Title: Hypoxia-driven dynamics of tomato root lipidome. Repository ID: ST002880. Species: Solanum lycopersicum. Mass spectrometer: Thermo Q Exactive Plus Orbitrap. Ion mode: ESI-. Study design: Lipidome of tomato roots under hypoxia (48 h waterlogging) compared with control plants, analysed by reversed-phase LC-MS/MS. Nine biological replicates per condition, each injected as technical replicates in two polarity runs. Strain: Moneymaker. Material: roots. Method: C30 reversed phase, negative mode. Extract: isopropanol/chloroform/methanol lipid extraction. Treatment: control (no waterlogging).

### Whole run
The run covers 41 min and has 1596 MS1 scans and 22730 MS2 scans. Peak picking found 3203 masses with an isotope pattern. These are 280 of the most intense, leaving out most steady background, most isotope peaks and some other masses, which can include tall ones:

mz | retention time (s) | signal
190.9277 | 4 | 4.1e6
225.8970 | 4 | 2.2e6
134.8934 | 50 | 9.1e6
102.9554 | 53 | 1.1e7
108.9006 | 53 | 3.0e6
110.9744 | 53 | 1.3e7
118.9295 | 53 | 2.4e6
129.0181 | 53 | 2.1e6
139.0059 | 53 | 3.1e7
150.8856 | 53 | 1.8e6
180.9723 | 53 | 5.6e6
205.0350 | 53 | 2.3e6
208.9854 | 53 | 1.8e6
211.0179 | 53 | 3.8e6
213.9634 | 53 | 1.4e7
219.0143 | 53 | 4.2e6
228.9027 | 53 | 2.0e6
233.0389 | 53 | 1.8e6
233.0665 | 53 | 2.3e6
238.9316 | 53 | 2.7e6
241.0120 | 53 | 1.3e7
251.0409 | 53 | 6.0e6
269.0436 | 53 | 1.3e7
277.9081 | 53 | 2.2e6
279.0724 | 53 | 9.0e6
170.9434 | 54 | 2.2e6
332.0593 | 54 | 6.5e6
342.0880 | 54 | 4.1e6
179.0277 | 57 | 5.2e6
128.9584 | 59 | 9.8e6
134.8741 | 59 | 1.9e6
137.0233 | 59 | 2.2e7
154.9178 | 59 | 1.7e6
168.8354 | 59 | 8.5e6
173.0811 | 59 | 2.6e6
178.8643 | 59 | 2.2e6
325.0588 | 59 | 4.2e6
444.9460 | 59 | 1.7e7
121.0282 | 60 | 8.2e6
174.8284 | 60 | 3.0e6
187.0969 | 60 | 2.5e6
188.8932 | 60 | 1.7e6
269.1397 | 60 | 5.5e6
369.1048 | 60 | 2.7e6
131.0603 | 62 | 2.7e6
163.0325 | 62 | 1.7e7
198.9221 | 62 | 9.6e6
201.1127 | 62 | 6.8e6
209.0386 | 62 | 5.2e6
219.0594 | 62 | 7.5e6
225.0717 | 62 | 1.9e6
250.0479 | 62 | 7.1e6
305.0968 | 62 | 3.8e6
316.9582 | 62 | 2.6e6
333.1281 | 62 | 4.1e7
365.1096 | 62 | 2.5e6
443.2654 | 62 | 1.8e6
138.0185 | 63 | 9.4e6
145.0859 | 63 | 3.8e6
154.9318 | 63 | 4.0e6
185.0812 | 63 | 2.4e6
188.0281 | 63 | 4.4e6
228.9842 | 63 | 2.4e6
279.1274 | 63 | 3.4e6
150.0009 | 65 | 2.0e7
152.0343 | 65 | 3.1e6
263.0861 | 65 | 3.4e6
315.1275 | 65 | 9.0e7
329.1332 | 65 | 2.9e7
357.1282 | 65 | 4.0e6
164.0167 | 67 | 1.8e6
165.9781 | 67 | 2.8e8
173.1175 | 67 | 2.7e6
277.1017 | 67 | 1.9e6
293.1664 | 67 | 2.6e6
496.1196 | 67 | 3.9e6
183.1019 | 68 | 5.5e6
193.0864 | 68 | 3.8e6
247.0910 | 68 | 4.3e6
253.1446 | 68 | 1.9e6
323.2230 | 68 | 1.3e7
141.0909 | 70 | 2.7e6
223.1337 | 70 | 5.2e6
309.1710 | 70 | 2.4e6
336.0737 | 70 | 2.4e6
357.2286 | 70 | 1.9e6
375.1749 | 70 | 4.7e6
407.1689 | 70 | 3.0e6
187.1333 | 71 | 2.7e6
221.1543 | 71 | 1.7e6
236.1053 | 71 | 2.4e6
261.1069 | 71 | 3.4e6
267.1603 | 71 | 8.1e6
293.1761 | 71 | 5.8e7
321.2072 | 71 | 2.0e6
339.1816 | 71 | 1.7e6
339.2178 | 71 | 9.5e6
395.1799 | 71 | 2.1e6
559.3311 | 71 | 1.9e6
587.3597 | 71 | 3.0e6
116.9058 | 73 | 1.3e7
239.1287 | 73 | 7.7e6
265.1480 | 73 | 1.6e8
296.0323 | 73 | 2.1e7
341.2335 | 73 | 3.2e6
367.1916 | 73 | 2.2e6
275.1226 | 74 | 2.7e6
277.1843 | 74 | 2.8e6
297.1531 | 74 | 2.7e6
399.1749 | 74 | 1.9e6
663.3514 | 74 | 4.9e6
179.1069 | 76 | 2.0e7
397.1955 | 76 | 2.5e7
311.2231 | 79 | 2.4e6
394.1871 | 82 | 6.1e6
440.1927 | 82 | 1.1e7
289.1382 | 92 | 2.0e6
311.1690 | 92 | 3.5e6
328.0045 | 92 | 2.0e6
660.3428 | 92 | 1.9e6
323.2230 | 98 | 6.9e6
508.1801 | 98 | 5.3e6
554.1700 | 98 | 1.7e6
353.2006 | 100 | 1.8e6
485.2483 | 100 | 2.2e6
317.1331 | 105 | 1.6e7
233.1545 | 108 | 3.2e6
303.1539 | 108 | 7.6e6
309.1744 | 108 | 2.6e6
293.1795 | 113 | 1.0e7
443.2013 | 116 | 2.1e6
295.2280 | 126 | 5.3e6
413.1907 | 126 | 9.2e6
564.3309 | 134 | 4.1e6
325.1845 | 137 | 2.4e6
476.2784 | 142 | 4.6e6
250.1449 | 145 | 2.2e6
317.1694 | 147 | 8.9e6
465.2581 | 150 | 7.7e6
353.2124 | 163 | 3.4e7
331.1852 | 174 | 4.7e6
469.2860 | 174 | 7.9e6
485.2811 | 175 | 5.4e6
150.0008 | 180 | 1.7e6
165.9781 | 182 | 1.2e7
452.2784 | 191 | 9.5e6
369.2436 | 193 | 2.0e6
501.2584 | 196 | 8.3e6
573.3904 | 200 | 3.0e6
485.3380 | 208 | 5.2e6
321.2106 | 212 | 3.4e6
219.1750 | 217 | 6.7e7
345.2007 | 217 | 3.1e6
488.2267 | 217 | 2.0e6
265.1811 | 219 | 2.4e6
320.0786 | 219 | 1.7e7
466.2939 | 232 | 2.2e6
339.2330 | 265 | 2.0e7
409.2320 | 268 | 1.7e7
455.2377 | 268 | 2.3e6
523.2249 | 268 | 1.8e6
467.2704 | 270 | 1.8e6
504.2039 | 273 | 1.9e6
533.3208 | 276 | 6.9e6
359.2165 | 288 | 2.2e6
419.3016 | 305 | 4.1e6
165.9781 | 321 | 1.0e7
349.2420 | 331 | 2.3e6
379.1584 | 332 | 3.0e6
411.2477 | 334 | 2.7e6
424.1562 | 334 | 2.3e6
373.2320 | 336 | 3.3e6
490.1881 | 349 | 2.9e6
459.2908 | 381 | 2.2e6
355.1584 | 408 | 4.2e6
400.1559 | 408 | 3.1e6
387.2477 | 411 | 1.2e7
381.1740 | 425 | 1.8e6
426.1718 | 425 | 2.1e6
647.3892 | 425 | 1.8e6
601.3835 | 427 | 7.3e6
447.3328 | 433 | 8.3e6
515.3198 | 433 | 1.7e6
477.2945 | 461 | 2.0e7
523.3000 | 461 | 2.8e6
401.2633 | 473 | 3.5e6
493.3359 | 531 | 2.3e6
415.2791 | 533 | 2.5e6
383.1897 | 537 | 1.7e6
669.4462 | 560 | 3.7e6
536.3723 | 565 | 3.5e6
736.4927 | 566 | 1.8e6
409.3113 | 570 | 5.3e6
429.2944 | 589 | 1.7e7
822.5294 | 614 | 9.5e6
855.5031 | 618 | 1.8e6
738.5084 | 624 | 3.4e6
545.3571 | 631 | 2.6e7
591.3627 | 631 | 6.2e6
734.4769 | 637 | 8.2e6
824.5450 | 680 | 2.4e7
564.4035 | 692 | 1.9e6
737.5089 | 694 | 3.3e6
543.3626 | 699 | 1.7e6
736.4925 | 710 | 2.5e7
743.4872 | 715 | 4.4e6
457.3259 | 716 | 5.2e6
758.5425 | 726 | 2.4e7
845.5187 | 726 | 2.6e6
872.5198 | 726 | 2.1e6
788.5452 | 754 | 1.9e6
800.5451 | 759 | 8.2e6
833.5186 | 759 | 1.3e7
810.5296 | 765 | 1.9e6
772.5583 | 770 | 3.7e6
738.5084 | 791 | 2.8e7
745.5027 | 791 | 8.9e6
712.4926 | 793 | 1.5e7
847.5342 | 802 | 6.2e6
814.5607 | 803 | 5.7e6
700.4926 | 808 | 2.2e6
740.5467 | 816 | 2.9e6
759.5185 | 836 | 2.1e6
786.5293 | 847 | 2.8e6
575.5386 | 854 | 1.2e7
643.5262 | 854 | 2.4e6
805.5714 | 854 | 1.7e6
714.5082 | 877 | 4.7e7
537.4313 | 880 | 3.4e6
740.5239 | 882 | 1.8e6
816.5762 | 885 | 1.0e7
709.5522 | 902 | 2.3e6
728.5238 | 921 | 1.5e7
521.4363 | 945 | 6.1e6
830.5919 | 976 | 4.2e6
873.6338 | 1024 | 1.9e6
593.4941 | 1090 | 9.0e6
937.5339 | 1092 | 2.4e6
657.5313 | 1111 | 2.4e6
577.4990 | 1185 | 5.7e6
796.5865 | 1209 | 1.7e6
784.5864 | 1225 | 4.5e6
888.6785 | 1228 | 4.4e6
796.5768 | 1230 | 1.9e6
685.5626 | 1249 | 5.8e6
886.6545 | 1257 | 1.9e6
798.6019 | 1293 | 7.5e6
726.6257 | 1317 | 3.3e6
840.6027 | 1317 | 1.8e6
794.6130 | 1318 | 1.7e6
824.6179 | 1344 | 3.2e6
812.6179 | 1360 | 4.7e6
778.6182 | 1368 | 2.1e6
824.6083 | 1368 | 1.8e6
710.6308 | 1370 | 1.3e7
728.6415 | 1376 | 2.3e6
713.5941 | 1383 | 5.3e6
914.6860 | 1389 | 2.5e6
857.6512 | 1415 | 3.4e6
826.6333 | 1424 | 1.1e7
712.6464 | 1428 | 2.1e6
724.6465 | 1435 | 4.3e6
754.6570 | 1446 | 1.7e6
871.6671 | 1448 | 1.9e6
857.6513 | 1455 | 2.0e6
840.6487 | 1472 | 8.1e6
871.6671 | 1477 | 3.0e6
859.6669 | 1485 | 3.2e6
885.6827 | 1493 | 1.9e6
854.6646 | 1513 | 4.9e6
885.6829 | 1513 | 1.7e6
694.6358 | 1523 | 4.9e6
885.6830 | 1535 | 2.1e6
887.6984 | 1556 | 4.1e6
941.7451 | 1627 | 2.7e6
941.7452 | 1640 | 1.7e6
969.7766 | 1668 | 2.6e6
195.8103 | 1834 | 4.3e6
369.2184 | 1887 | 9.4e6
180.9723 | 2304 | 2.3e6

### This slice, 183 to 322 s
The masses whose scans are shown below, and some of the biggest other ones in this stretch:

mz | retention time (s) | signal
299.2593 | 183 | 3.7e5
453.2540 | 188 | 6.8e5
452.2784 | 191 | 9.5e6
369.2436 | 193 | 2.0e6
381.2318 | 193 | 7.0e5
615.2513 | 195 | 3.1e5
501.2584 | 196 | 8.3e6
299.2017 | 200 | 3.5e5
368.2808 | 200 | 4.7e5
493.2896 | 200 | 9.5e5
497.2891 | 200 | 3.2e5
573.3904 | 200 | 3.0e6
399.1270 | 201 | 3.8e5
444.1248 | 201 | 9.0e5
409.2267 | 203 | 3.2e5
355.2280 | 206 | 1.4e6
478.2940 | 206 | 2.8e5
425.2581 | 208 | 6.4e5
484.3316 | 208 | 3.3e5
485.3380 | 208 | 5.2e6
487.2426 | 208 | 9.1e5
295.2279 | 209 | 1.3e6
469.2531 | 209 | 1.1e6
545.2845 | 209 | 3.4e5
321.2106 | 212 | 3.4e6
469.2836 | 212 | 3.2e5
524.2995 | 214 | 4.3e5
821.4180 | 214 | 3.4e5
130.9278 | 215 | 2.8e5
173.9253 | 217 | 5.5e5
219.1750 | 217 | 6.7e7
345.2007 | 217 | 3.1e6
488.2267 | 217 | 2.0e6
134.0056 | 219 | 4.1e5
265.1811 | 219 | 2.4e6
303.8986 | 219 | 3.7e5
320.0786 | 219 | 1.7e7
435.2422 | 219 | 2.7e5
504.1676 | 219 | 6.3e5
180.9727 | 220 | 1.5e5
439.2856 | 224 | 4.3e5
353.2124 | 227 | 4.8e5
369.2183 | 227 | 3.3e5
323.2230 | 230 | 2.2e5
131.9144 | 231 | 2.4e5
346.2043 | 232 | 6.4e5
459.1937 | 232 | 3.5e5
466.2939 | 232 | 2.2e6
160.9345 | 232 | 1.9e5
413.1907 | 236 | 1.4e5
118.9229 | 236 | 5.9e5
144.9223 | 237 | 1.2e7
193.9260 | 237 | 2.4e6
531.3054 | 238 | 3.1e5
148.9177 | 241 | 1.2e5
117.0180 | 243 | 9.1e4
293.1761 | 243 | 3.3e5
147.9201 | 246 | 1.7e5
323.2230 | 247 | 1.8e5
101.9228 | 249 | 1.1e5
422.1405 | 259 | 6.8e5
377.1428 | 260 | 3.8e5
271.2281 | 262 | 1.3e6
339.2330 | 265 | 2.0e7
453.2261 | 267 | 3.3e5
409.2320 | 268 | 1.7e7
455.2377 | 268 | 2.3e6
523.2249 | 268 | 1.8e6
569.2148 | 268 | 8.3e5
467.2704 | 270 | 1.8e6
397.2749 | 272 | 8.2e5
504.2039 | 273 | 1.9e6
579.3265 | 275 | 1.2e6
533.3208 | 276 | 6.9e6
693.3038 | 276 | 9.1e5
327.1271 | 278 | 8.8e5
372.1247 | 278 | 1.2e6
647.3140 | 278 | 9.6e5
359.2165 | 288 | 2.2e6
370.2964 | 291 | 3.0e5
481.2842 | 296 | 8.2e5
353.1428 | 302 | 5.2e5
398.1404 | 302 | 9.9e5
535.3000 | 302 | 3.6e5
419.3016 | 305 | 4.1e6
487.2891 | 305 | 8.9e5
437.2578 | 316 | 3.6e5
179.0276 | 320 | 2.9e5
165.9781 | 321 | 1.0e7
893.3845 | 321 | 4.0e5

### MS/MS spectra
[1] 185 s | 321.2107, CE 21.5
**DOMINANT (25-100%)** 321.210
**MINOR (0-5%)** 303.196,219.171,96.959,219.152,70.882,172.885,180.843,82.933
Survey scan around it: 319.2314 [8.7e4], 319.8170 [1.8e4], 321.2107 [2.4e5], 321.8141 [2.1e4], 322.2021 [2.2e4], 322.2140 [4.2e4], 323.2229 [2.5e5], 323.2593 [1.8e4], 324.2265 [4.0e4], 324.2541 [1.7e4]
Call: Ion formula probably C16H33O4S-. This scan alone may not settle the call.

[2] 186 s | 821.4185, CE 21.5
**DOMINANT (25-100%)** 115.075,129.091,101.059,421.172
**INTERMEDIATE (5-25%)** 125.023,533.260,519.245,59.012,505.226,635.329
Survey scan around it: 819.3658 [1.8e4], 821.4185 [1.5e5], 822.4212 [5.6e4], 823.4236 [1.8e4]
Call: Ion formula probably C39H65O18-.

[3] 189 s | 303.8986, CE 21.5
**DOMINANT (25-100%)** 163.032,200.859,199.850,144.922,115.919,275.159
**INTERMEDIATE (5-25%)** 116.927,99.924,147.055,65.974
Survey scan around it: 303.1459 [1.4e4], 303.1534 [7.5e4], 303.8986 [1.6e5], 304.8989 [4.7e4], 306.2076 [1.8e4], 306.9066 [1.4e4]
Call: Reads as inorganic or metal-containing ion.

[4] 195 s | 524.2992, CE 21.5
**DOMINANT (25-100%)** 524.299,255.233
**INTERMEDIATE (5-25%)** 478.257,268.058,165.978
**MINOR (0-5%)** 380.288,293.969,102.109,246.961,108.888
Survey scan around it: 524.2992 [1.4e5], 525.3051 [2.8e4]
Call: Ion formula C24H47NO9P-; adduct and structure open. Likely class: Glycerophospholipids.
Fragment ions:
  524.299 C24H47NO9P- precursor
  478.257 C22H41NO8P- loss of C2H6O
  268.058 C8H15NO7P-
  255.233 C16H31O2-

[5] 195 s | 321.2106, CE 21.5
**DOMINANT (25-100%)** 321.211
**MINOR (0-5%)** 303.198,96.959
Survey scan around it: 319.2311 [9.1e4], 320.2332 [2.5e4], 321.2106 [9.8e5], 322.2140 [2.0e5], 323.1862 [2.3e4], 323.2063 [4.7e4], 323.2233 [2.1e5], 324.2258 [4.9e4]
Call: Ion formula probably C16H33O4S-. This scan alone may not settle the call.

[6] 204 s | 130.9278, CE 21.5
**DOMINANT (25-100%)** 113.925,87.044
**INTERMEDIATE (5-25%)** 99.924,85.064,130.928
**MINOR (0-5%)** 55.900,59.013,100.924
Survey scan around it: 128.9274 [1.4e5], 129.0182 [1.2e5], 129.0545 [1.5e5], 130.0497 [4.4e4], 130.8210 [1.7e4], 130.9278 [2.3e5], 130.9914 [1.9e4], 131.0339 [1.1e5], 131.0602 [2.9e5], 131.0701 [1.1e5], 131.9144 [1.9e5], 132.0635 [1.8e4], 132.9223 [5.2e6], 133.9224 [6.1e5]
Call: Reads as inorganic or metal-containing ion. The spectrum may be mixed.

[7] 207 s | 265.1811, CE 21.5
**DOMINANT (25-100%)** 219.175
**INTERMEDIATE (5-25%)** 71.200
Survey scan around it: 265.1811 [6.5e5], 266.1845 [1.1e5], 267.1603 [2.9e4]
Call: Ion formula C16H25O3-; adduct and structure open. This scan alone may not settle the call.
Fragment ions:
  219.175 C15H23O- loss of CH2O2

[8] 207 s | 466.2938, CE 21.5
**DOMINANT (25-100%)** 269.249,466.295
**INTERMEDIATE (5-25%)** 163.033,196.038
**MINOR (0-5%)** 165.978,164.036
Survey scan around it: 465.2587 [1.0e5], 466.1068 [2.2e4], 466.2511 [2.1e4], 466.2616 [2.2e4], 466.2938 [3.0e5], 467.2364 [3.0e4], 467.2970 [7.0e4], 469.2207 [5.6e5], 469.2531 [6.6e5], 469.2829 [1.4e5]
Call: Lipid: LPE 17:0 (C22H46NO7P, [M-H]-). The spectrum gives chain length, not branching or attachment site.
Fragment ions:
  466.295 C22H45NO7P- precursor
  269.249 C17H33O2- loss of C5H12NO5P
  196.038 C5H11NO5P-

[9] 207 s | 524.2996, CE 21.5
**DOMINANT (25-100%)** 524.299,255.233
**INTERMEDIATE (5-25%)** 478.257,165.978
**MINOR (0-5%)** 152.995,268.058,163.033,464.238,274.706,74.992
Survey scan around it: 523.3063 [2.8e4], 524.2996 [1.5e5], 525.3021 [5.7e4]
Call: Ion formula C24H47NO9P-; adduct and structure open. Likely class: Glycerophospholipids.
Fragment ions:
  524.299 C24H47NO9P- precursor
  478.257 C22H41NO8P- loss of C2H6O
  255.233 C16H31O2-
  152.995 C3H6O5P-

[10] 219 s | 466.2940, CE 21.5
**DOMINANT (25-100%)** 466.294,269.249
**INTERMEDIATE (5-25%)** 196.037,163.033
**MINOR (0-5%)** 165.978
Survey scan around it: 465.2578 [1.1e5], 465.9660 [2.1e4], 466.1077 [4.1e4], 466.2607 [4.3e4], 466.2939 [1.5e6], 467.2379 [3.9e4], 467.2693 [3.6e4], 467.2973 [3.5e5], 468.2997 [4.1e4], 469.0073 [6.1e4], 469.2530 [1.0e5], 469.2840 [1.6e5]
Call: Fragments are those of a lysophosphatidylethanolamine. Mass fits LPE 17:0, C22H46NO7P, as [M-H]-.
Fragment ions:
  466.294 C22H45NO7P- precursor
  269.249 C17H33O2- loss of C5H12NO5P
  196.037 C5H11NO5P-

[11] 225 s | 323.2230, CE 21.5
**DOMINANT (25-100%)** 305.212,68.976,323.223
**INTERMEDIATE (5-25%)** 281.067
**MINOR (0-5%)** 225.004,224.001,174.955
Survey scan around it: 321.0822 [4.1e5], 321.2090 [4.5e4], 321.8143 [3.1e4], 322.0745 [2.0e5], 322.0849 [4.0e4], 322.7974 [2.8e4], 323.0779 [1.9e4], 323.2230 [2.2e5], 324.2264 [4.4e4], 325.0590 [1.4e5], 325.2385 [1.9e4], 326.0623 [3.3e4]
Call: Ion formula C19H31O4-; adduct and structure open.
Fragment ions:
  323.223 C19H31O4- precursor
  305.212 C19H29O3- loss of H2O

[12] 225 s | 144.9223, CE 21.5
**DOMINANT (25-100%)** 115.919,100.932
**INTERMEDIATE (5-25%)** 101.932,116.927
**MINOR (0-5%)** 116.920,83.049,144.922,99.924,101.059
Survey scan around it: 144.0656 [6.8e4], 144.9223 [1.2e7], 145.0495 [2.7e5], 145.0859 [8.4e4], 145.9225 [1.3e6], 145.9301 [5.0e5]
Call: Reads as inorganic or metal-containing ion.

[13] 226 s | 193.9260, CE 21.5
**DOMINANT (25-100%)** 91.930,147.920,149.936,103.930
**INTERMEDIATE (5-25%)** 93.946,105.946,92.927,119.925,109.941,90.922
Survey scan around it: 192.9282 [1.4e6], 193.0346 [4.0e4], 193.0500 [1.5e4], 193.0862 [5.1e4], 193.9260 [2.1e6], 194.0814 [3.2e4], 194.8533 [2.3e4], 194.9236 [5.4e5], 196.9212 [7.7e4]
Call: Reads as inorganic or metal-containing ion.

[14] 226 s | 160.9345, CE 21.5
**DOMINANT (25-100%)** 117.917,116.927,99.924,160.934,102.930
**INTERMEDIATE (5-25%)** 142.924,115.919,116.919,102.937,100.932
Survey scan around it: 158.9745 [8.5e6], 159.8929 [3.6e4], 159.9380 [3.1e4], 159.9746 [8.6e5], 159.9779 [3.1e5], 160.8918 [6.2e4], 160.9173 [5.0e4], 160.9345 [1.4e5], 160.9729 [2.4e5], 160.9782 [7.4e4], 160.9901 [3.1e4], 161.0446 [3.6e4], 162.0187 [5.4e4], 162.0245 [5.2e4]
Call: Reads as inorganic or metal-containing ion. The spectrum may be mixed.

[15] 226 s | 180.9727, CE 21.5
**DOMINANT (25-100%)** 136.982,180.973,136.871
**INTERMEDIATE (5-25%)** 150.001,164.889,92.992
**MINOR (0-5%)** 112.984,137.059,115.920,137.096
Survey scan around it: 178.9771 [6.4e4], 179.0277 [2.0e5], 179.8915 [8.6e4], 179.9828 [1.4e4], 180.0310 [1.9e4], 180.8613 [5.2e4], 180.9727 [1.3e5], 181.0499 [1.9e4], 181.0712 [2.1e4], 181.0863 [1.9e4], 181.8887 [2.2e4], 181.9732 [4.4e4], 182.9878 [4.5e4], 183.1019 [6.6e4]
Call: Reads as inorganic or metal-containing ion.

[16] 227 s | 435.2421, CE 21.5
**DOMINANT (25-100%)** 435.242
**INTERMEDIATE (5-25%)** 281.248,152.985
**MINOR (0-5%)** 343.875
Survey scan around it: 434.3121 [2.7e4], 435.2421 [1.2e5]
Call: Ion formula probably C21H39O7S-. This scan alone may not settle the call.
Fragment ions:
  435.242 C21H39O7S- precursor
  281.248 C18H33O2- loss of C3H6O5S

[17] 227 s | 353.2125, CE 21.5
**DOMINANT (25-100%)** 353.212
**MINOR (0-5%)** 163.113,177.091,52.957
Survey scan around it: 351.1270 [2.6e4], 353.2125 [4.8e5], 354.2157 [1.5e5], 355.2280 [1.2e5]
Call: Ion C23H29O3-, likely [M-H]- of C23H30O3; structure open.
Ranked candidates for C23H30O3 [M-H]-:
  0.37 Cc1cc(C(C)(C)C)cc(Cc2cc(C(C)(C)C)cc(C=O)c2O)c1O
  0.63 none of these
Fragment ions:
  353.212 C23H29O3- precursor
  177.091 C11H13O2- loss of C12H16O
  163.113 C11H15O- loss of C12H14O2

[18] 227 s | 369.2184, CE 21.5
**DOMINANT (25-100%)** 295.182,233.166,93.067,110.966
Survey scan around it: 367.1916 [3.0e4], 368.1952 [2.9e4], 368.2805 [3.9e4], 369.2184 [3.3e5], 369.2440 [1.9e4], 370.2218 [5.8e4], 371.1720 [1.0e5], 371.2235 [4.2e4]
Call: Ion formula probably C22H29N2O3-. This scan alone may not settle the call.
Fragment ions:
  295.182 C19H23N2O- loss of C3H6O2
  233.166 C14H21N2O- loss of C8H8O2
  93.067 C2H9N2O2-

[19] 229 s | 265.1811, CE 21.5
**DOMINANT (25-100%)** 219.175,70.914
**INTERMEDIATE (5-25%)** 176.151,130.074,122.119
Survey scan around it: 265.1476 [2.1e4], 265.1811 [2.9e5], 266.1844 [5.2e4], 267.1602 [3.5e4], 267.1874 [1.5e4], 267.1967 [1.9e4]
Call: Ion formula C16H25O3-; adduct and structure open.
Fragment ions:
  219.175 C15H23O- loss of CH2O2

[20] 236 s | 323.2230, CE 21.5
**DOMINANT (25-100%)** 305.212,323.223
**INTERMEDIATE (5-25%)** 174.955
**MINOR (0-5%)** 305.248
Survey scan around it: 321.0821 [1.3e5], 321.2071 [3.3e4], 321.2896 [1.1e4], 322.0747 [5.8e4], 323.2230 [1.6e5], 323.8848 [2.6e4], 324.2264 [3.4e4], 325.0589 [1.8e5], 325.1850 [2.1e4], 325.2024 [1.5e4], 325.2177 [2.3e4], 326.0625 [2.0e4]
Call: Ion formula C19H31O4-; adduct and structure open.
Fragment ions:
  323.223 C19H31O4- precursor
  305.212 C19H29O3- loss of H2O

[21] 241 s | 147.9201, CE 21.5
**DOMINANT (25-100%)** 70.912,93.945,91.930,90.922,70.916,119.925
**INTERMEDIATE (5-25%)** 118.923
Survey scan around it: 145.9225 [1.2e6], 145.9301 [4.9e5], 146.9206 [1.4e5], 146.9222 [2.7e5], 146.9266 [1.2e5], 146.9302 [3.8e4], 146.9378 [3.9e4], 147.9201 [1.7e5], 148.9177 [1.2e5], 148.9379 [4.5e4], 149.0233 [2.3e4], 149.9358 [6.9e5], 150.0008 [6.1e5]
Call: Reads as inorganic or metal-containing ion.

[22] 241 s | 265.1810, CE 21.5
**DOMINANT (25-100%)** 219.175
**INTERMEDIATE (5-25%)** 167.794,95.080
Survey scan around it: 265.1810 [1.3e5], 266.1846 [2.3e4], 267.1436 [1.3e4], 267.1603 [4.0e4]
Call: Ion formula C16H25O3-; adduct and structure open.
Fragment ions:
  219.175 C15H23O- loss of CH2O2

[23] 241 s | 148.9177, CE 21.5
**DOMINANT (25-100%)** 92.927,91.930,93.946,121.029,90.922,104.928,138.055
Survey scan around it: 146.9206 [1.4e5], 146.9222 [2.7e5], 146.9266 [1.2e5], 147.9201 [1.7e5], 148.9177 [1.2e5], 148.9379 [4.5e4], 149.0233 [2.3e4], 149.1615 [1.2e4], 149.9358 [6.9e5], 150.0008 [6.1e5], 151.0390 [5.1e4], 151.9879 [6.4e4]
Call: Reads as inorganic or metal-containing ion.

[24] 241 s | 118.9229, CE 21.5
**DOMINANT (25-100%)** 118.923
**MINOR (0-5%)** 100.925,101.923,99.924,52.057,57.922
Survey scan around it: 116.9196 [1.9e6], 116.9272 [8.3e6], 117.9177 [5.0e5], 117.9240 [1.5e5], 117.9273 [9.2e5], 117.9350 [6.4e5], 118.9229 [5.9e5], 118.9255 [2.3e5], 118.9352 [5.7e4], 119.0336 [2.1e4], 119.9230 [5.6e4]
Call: Reads as inorganic or metal-containing ion.

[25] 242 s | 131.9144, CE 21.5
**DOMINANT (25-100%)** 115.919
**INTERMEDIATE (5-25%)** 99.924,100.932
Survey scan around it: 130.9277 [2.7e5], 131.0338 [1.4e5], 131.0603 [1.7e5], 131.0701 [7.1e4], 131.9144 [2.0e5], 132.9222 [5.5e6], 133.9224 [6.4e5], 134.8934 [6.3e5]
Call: Reads as inorganic or metal-containing ion. This scan alone may not settle the call.

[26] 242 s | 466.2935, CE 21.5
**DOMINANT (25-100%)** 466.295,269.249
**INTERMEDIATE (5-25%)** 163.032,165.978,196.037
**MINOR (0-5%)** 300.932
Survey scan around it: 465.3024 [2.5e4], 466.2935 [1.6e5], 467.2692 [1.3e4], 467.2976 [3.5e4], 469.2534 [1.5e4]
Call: lysophosphatidylethanolamine; LPE 17:0; C22H46NO7P; [M-H]-. The spectrum gives chain length, not branching or attachment site.
Fragment ions:
  466.295 C22H45NO7P- precursor
  269.249 C17H33O2- loss of C5H12NO5P

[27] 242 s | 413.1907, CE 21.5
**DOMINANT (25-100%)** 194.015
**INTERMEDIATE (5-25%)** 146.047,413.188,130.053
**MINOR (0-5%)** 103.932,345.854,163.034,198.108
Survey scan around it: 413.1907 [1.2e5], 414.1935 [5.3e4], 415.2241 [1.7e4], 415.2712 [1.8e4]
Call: Ion C23H29N2O3S-, likely [M-H]- of C23H30N2O3S; structure open.
Ranked candidates for C23H30N2O3S [M-H]-:
  0.15 Cc1ccc2nc(S(=O)(=O)Cc3cc(C(C)(C)C)c(O)c(C(C)(C)C)c3)[nH]c2c1 (in silico)
  0.85 none of these
Fragment ions:
  413.188 C23H29N2O3S- precursor
  194.015 C8H6N2O2S-•

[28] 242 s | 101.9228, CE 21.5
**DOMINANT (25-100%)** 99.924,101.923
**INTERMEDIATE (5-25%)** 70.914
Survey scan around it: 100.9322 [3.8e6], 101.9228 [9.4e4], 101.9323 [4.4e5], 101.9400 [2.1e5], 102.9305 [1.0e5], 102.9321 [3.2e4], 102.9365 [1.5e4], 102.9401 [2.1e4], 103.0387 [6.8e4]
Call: Reads as inorganic or metal-containing ion. The spectrum may be mixed.

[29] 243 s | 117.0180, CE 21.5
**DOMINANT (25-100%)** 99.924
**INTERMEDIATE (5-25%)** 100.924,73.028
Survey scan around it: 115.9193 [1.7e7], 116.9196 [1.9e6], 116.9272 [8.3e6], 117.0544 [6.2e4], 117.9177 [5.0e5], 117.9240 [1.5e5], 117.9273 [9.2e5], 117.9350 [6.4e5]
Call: Reads as inorganic or metal-containing ion. The spectrum may be mixed.

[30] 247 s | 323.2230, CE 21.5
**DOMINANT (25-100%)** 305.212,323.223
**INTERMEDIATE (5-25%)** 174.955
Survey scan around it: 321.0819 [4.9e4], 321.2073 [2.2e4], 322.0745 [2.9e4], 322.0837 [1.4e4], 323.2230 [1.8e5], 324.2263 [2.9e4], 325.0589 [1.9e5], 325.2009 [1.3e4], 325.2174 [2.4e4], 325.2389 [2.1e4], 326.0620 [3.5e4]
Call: Ion formula C19H31O4-; adduct and structure open.
Fragment ions:
  323.223 C19H31O4- precursor
  305.212 C19H29O3- loss of H2O

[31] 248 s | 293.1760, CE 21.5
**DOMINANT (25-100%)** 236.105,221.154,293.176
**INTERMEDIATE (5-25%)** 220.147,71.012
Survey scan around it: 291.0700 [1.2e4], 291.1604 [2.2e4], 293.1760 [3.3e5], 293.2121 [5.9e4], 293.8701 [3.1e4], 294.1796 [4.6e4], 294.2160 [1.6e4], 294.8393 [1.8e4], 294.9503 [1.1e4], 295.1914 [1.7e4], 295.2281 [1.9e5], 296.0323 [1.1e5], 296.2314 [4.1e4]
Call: Ion formula C17H25O4-; adduct and structure open.
Fragment ions:
  293.176 C17H25O4- precursor
  236.105 C13H16O4-•
  221.154 C14H21O2- loss of C3H4O2

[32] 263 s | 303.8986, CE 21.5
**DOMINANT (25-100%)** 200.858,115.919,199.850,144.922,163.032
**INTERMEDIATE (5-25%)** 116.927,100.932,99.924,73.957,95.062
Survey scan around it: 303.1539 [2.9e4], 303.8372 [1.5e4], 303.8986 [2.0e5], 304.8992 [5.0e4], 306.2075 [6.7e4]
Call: Reads as inorganic or metal-containing ion.

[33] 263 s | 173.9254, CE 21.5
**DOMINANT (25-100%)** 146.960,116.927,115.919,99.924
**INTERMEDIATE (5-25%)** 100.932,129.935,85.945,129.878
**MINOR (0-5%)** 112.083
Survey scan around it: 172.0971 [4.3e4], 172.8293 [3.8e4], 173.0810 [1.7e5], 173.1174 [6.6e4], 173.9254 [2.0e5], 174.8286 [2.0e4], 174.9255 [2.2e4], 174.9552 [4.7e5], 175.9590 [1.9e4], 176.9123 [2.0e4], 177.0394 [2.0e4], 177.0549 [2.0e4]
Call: Reads as inorganic or metal-containing ion.

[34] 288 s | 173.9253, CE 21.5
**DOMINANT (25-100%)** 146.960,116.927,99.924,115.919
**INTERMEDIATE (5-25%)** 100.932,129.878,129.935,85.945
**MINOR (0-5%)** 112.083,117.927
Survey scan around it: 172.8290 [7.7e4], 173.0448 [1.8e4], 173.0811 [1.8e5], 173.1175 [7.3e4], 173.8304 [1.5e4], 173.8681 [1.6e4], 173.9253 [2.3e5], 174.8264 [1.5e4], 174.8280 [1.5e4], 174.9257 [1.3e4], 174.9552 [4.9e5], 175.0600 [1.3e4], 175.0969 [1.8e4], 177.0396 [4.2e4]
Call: Reads as inorganic or metal-containing ion.

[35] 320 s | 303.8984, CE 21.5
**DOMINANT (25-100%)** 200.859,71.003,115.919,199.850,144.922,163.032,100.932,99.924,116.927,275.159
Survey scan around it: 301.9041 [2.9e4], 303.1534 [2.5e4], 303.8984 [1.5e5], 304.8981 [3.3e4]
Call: Reads as inorganic or metal-containing ion.

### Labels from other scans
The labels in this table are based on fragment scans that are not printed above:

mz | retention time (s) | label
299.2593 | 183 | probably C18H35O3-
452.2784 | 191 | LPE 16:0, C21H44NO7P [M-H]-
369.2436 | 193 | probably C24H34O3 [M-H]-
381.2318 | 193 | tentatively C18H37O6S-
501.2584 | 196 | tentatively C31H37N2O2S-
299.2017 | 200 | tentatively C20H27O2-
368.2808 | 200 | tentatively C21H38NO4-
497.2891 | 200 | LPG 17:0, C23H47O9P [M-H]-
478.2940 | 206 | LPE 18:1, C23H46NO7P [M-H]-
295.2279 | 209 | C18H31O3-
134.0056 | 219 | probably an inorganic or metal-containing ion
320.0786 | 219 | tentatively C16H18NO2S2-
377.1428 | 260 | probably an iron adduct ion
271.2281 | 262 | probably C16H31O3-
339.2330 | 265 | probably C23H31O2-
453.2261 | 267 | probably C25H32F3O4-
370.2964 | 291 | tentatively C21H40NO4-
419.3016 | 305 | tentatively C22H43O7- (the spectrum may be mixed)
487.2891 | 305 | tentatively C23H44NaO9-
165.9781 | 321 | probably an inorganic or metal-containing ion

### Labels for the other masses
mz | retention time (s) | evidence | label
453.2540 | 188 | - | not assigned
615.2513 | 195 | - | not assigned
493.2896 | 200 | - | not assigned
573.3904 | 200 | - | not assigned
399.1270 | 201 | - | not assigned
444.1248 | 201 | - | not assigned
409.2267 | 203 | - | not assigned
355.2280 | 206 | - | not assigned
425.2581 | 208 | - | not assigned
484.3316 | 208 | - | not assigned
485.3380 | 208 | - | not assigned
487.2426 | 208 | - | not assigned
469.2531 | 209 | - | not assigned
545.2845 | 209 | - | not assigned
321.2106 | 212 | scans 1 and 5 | tentatively C16H33O4S-
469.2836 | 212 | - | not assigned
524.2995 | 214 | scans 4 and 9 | C24H47NO9P-
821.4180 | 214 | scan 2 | tentatively C39H65O18-
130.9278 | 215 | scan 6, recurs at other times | probably an inorganic or metal-containing ion (perhaps background, or a peak's tail)
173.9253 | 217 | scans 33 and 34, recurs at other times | probably an inorganic or metal-containing ion (perhaps background, or a peak's tail)
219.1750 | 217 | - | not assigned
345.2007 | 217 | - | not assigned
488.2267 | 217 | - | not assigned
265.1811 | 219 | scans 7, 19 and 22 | probably C16H25O3-
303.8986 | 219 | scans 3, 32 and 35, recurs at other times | probably an inorganic or metal-containing ion (perhaps background, or a peak's tail)
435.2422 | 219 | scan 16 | tentatively C21H39O7S-
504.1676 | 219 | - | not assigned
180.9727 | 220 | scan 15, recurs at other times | probably an inorganic or metal-containing ion (perhaps background, or a peak's tail)
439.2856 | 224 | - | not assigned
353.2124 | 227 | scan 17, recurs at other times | probably C23H30O3 [M-H]- (perhaps background, or a peak's tail)
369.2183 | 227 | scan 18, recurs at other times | tentatively C22H29N2O3- (perhaps background, or a peak's tail)
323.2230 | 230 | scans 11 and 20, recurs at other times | C19H31O4- (perhaps background, or a peak's tail)
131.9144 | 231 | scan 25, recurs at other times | probably an inorganic or metal-containing ion (perhaps background, or a peak's tail)
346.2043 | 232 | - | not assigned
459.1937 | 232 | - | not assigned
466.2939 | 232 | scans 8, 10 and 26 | LPE 17:0, C22H46NO7P [M-H]-
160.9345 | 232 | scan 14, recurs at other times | probably an inorganic or metal-containing ion (perhaps background, or a peak's tail)
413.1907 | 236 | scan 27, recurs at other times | probably C23H30N2O3S [M-H]- (perhaps background, or a peak's tail)
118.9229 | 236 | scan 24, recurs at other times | probably an inorganic or metal-containing ion (perhaps background, or a peak's tail)
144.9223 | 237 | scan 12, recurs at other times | probably an inorganic or metal-containing ion (perhaps background, or a peak's tail)
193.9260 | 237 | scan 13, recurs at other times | probably an inorganic or metal-containing ion (perhaps background, or a peak's tail)
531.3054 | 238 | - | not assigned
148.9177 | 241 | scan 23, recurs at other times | probably an inorganic or metal-containing ion (perhaps background, or a peak's tail)
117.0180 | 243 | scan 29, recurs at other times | probably an inorganic or metal-containing ion (perhaps background, or a peak's tail)
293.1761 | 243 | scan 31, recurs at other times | C17H25O4- (perhaps background, or a peak's tail)
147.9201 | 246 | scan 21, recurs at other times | probably an inorganic or metal-containing ion (perhaps background, or a peak's tail)
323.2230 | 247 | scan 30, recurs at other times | C19H31O4- (perhaps background, or a peak's tail)
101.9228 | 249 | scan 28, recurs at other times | probably an inorganic or metal-containing ion (perhaps background, or a peak's tail)
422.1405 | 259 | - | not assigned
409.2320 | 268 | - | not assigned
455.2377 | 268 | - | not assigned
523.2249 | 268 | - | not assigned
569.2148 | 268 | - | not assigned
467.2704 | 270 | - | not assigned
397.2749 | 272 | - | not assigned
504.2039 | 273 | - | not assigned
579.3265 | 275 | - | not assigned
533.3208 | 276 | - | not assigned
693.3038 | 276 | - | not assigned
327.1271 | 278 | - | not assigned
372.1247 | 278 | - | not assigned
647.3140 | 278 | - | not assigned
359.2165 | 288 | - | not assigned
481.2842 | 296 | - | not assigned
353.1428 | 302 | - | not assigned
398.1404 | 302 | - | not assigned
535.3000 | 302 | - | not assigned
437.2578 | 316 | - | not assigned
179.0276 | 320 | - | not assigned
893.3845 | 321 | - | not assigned